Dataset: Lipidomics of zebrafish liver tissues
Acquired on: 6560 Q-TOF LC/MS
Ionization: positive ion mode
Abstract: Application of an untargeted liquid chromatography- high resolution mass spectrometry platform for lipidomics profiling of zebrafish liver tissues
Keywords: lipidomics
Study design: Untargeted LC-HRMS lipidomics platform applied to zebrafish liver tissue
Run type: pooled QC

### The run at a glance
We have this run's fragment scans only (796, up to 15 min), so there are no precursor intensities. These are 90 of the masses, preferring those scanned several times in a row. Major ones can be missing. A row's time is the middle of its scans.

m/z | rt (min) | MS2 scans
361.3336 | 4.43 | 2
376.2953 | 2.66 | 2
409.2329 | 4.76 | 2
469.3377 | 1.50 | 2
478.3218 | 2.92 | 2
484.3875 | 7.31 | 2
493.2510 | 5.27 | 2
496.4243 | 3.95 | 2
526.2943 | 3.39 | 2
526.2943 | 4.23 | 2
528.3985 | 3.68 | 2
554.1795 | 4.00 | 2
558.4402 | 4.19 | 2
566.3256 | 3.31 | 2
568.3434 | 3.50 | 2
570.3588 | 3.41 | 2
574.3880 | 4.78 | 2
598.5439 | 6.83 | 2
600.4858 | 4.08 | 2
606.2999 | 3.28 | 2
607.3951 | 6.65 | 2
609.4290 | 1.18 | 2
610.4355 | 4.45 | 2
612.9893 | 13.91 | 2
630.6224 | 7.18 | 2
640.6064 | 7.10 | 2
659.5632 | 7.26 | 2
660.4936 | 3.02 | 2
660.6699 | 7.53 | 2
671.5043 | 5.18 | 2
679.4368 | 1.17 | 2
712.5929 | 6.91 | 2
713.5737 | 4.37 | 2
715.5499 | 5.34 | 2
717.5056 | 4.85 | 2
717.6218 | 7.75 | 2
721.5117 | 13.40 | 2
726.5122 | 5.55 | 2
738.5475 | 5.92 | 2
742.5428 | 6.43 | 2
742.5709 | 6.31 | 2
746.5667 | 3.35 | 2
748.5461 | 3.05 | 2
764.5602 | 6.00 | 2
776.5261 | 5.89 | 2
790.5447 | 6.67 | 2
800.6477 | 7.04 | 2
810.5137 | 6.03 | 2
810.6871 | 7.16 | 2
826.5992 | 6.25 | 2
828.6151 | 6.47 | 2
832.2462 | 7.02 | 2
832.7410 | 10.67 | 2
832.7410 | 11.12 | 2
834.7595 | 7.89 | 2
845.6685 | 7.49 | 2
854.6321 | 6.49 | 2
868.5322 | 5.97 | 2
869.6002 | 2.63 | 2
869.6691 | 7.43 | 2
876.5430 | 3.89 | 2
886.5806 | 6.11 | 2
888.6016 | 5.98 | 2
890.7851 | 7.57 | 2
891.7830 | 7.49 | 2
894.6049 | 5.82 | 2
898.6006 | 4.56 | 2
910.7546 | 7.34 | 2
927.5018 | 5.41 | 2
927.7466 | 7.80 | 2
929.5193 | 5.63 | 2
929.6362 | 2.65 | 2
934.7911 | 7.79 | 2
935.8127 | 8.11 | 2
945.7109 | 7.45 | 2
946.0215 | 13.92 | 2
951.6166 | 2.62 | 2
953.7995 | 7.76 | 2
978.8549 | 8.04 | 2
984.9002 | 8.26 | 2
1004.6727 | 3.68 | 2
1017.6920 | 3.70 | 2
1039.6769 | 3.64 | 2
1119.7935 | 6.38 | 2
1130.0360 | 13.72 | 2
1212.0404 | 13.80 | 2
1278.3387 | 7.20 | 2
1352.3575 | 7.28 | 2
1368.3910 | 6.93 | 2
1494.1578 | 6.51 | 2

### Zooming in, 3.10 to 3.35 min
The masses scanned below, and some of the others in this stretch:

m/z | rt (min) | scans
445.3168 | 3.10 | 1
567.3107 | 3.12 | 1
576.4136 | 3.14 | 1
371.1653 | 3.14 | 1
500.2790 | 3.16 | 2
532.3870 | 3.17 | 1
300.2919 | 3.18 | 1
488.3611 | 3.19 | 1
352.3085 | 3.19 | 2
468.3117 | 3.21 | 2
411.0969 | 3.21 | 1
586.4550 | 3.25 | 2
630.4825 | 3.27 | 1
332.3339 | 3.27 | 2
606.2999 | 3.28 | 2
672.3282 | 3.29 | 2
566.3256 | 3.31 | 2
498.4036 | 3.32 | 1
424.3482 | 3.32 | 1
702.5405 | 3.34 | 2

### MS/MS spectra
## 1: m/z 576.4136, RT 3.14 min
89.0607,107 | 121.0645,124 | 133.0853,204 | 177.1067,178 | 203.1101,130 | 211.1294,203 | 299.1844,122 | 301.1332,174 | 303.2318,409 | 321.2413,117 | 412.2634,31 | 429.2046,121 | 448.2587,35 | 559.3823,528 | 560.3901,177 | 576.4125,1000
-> C30H58NO9+; most likely C30H54O9 as [M+NH4]+. No structure assigned. This scan alone may not settle the call.
Peak assignments:
m/z 121.0645 C8H9O+
m/z 133.0853 C6H13O3+
m/z 299.1844 C16H27O5+
m/z 303.2318 C20H31O2+
m/z 559.3823 C30H55O9+ (loss of NH3)
m/z 576.4125 C30H58NO9+ (precursor)
Chance of each structure for C30H54O9 [M+NH4]+:
Anapoe-X-114, CC(C)(C)CC(C)(C)c1ccc(OCCOCCOCCOCCOCCOCCOCCOCCO)cc1: 48%
CCCCCCCCc1ccc(OCCOCCOCCOCCOCCOCCOCCOCCO)cc1: 10%
not listed: 42%

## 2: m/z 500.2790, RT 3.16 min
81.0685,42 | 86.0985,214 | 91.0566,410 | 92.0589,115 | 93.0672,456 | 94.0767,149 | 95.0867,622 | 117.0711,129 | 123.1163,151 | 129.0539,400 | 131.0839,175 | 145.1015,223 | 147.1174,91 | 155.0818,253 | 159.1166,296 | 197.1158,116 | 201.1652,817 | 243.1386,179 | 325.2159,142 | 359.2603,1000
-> Fragments are those of a lysophosphatidylethanolamine. Mass fits LPE 20:5, C25H42NO7P, as [M+H]+.
Peak assignments:
m/z 123.1163 C9H15+
m/z 129.0539 C6H9O3+
m/z 145.1015 C11H13+
m/z 147.1174 C11H15+
m/z 159.1166 C12H15+
m/z 197.1158 C11H17O3+
m/z 243.1386 C16H19O2+
m/z 325.2159 C22H29O2+

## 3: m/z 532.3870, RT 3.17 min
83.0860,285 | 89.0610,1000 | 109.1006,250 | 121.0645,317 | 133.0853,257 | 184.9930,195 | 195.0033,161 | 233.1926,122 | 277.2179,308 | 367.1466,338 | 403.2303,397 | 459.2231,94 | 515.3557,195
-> Ion formula probably C28H54NO8+.

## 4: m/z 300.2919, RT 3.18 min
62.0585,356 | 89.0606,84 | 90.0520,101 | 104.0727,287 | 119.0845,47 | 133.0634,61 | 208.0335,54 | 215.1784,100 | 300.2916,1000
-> N-acylethanolamine; NAE 16:0; C18H37NO2; [M+H]+.
Peak assignments:
m/z 119.0845 C9H11+
m/z 300.2916 C18H38NO2+ (precursor)

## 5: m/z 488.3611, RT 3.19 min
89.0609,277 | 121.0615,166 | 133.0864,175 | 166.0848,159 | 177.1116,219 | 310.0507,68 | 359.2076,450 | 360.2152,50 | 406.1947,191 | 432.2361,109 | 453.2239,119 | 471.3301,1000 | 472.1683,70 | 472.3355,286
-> Ion formula probably C26H50NO7+. This scan alone may not settle the call.
Peak assignments:
m/z 359.2076 C18H31O7+
m/z 471.3301 C26H47O7+ (loss of NH3)

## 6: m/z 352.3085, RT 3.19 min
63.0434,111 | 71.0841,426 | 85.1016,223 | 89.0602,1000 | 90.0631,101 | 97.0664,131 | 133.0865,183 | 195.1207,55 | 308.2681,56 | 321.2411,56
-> Tentatively 2-[2-[2-(2-decoxyethoxy)ethoxy]ethoxy]ethanol, CCCCCCCCCCOCCOCCOCCOCCO or a related isomer (C18H38O5, [M+NH4]+). Class: Organooxygen compounds.
Peak assignments:
m/z 63.0434 C2H7O2+
m/z 85.1016 C6H13+
Chance of each structure for C18H38O5 [M+NH4]+:
2-[2-[2-(2-decoxyethoxy)ethoxy]ethoxy]ethanol, CCCCCCCCCCOCCOCCOCCOCCO: 33%
2-[2-[2-[2-(8-methylnonoxy)ethoxy]ethoxy]ethoxy]ethanol, CC(C)CCCCCCCOCCOCCOCCOCCO: 8%
not listed: 59%

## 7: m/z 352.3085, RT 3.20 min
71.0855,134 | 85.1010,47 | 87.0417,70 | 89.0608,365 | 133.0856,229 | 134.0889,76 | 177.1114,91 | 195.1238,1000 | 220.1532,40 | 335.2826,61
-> Ion formula C18H42NO5+; adduct and structure open. This ion alone may not settle the call.

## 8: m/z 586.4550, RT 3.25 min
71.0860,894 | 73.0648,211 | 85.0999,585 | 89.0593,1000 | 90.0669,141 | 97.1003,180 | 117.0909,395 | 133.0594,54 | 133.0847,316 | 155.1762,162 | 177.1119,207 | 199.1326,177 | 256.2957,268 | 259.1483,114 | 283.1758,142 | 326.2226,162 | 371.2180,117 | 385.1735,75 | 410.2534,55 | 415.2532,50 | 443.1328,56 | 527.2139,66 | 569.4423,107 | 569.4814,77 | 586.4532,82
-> Tentatively CCCCCCCCCCCOCCOCCOCCOCCOCCOCCOCCOCCOCCO or a related isomer (C29H60O10, [M+NH4]+).
Peak assignments:
m/z 71.0860 C5H11+
m/z 73.0648 C4H9O+
m/z 89.0593 C4H9O2+
m/z 97.1003 C7H13+
m/z 117.0909 C6H13O2+
m/z 177.1119 C8H17O4+
m/z 199.1326 C11H19O3+
m/z 283.1758 C12H27O7+
m/z 415.2532 C18H39O10+
m/z 586.4532 C29H64NO10+ (precursor)

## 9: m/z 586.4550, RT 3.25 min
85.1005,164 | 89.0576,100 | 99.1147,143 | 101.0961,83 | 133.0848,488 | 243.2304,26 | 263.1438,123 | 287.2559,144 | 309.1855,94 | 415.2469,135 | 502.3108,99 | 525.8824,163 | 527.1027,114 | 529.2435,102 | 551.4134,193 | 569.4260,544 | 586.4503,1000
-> Tentatively CCCCCCCCCCCOCCOCCOCCOCCOCCOCCOCCOCCOCCO or a related isomer (C29H60O10, [M+NH4]+). This scan alone may not settle the call.
Peak assignments:
m/z 85.1005 C6H13+
m/z 101.0961 C6H13O+
m/z 133.0848 C6H13O3+
m/z 243.2304 C15H31O2+
m/z 287.2559 C17H35O3+
m/z 551.4134 C29H59O9+ (loss of H2O + NH3)
m/z 569.4260 C29H61O10+ (loss of NH3)
m/z 586.4503 C29H64NO10+ (precursor)

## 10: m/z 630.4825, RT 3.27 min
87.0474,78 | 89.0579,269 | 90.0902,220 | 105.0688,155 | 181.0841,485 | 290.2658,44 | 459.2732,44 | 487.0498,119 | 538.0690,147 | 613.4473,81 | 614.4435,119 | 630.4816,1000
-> Ion formula C31H68NO11+; adduct and structure open. This scan alone may not settle the call.

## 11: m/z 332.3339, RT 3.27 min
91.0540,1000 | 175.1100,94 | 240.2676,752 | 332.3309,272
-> Tentatively Benzyl-dimethyl-tetradecylammonium, CCCCCCCCCCCCCC[N+](C)(C)Cc1ccccc1 or a related isomer (C23H42N, [M]+).
Peak assignments:
m/z 91.0540 C7H7+
m/z 240.2676 C16H34N+ (loss of C7H8)
m/z 332.3309 C23H42N+ (precursor)

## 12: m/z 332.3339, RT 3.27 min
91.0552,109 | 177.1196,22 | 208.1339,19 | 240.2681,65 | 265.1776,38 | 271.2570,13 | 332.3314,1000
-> Tentatively Benzyl-dimethyl-tetradecylammonium, CCCCCCCCCCCCCC[N+](C)(C)Cc1ccccc1 or a related isomer (C23H42N, [M]+).
Peak assignments:
m/z 91.0552 C7H7+
m/z 240.2681 C16H34N+ (loss of C7H8)
m/z 332.3314 C23H42N+ (precursor)

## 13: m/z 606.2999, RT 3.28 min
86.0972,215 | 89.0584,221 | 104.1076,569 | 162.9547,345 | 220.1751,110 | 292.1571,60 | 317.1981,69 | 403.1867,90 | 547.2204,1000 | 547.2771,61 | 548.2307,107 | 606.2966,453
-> Tentatively the lipid LPC 22:6 (C30H50NO7P, [M+K]+). This ion alone may not settle the call.
Peak assignments:
m/z 86.0972 C5H12N+
m/z 104.1076 C5H14NO+
m/z 162.9547 C2H5KO4P+
m/z 547.2204 C27H41KO7P+ (loss of C3H9N)
m/z 548.2307 C27H42KO7P+•
m/z 606.2966 C30H50KNO7P+ (precursor)

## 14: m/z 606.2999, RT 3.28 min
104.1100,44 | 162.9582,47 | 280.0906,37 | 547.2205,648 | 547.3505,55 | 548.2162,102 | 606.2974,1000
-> Tentatively the lipid LPC 22:6 (C30H50NO7P, [M+K]+). This ion alone may not settle the call.
Peak assignments:
m/z 547.2205 C27H41KO7P+ (loss of C3H9N)
m/z 548.2162 C26H40KNO7P+ (loss of C4H10)
m/z 606.2974 C30H50KNO7P+ (precursor)

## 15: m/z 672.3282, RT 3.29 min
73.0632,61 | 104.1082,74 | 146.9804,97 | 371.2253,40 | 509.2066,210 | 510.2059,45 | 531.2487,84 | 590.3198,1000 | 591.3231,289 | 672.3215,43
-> Formula candidates: C32H50NO14+ 0.16. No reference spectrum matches.

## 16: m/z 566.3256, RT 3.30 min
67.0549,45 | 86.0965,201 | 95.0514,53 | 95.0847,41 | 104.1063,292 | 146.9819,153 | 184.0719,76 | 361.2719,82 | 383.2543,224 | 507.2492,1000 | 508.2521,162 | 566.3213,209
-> Probably LPC 20:4, C28H50NO7P, as [M+Na]+.
Peak assignments:
m/z 67.0549 C5H7+
m/z 86.0965 C5H12N+
m/z 95.0847 C7H11+
m/z 104.1063 C5H14NO+
m/z 146.9819 C2H5NaO4P+
m/z 507.2492 C25H41NaO7P+ (loss of C3H9N)
m/z 566.3213 C28H50NNaO7P+ (precursor)

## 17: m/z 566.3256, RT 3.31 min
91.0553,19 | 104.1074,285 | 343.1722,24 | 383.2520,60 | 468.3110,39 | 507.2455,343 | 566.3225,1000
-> Probably LPC 20:4, C28H50NO7P, as [M+Na]+.
Peak assignments:
m/z 104.1074 C5H14NO+
m/z 507.2455 C25H41NaO7P+ (loss of C3H9N)
m/z 566.3225 C28H50NNaO7P+ (precursor)

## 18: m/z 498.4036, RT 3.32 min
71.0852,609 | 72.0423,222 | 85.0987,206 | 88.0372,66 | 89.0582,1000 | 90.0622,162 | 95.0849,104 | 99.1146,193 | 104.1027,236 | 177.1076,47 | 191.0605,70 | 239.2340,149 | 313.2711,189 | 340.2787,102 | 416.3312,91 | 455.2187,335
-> Ion formula probably C25H56NO8+. Much of the strong signal is not assigned to this ion.

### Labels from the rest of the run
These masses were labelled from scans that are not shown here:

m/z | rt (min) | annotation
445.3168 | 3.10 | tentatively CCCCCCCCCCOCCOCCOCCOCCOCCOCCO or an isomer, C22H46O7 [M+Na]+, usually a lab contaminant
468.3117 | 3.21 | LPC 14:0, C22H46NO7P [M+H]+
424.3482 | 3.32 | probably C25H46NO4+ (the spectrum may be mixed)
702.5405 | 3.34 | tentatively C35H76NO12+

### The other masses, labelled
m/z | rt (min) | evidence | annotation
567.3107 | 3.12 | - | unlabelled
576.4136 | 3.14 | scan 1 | probably C30H54O9 [M+NH4]+
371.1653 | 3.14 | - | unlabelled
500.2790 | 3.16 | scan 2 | LPE 20:5, C25H42NO7P [M+H]+
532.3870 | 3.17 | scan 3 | tentatively C28H54NO8+
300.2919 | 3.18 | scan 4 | NAE 16:0, C18H37NO2 [M+H]+
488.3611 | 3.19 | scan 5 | tentatively C26H50NO7+
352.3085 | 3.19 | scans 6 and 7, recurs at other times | tentatively 2-[2-[2-(2-decoxyethoxy)ethoxy]ethoxy]ethanol or an isomer, C18H38O5 [M+NH4]+, usually a lab contaminant (perhaps background, or a peak's tail)
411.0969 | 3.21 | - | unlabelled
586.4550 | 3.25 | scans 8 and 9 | tentatively CCCCCCCCCCCOCCOCCOCCOCCOCCOCCOCCOCCOCCO or an isomer, C29H60O10 [M+NH4]+, usually a lab contaminant
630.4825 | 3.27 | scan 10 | probably C31H68NO11+
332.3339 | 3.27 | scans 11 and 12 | tentatively Benzyl-dimethyl-tetradecylammonium or an isomer, C23H42N [M]+, usually a lab contaminant
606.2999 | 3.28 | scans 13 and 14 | tentatively LPC 22:6, C30H50NO7P [M+K]+
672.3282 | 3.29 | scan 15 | unlabelled
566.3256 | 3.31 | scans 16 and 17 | likely LPC 20:4, C28H50NO7P [M+Na]+
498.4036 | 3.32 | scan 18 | tentatively C25H56NO8+ (the spectrum may be mixed)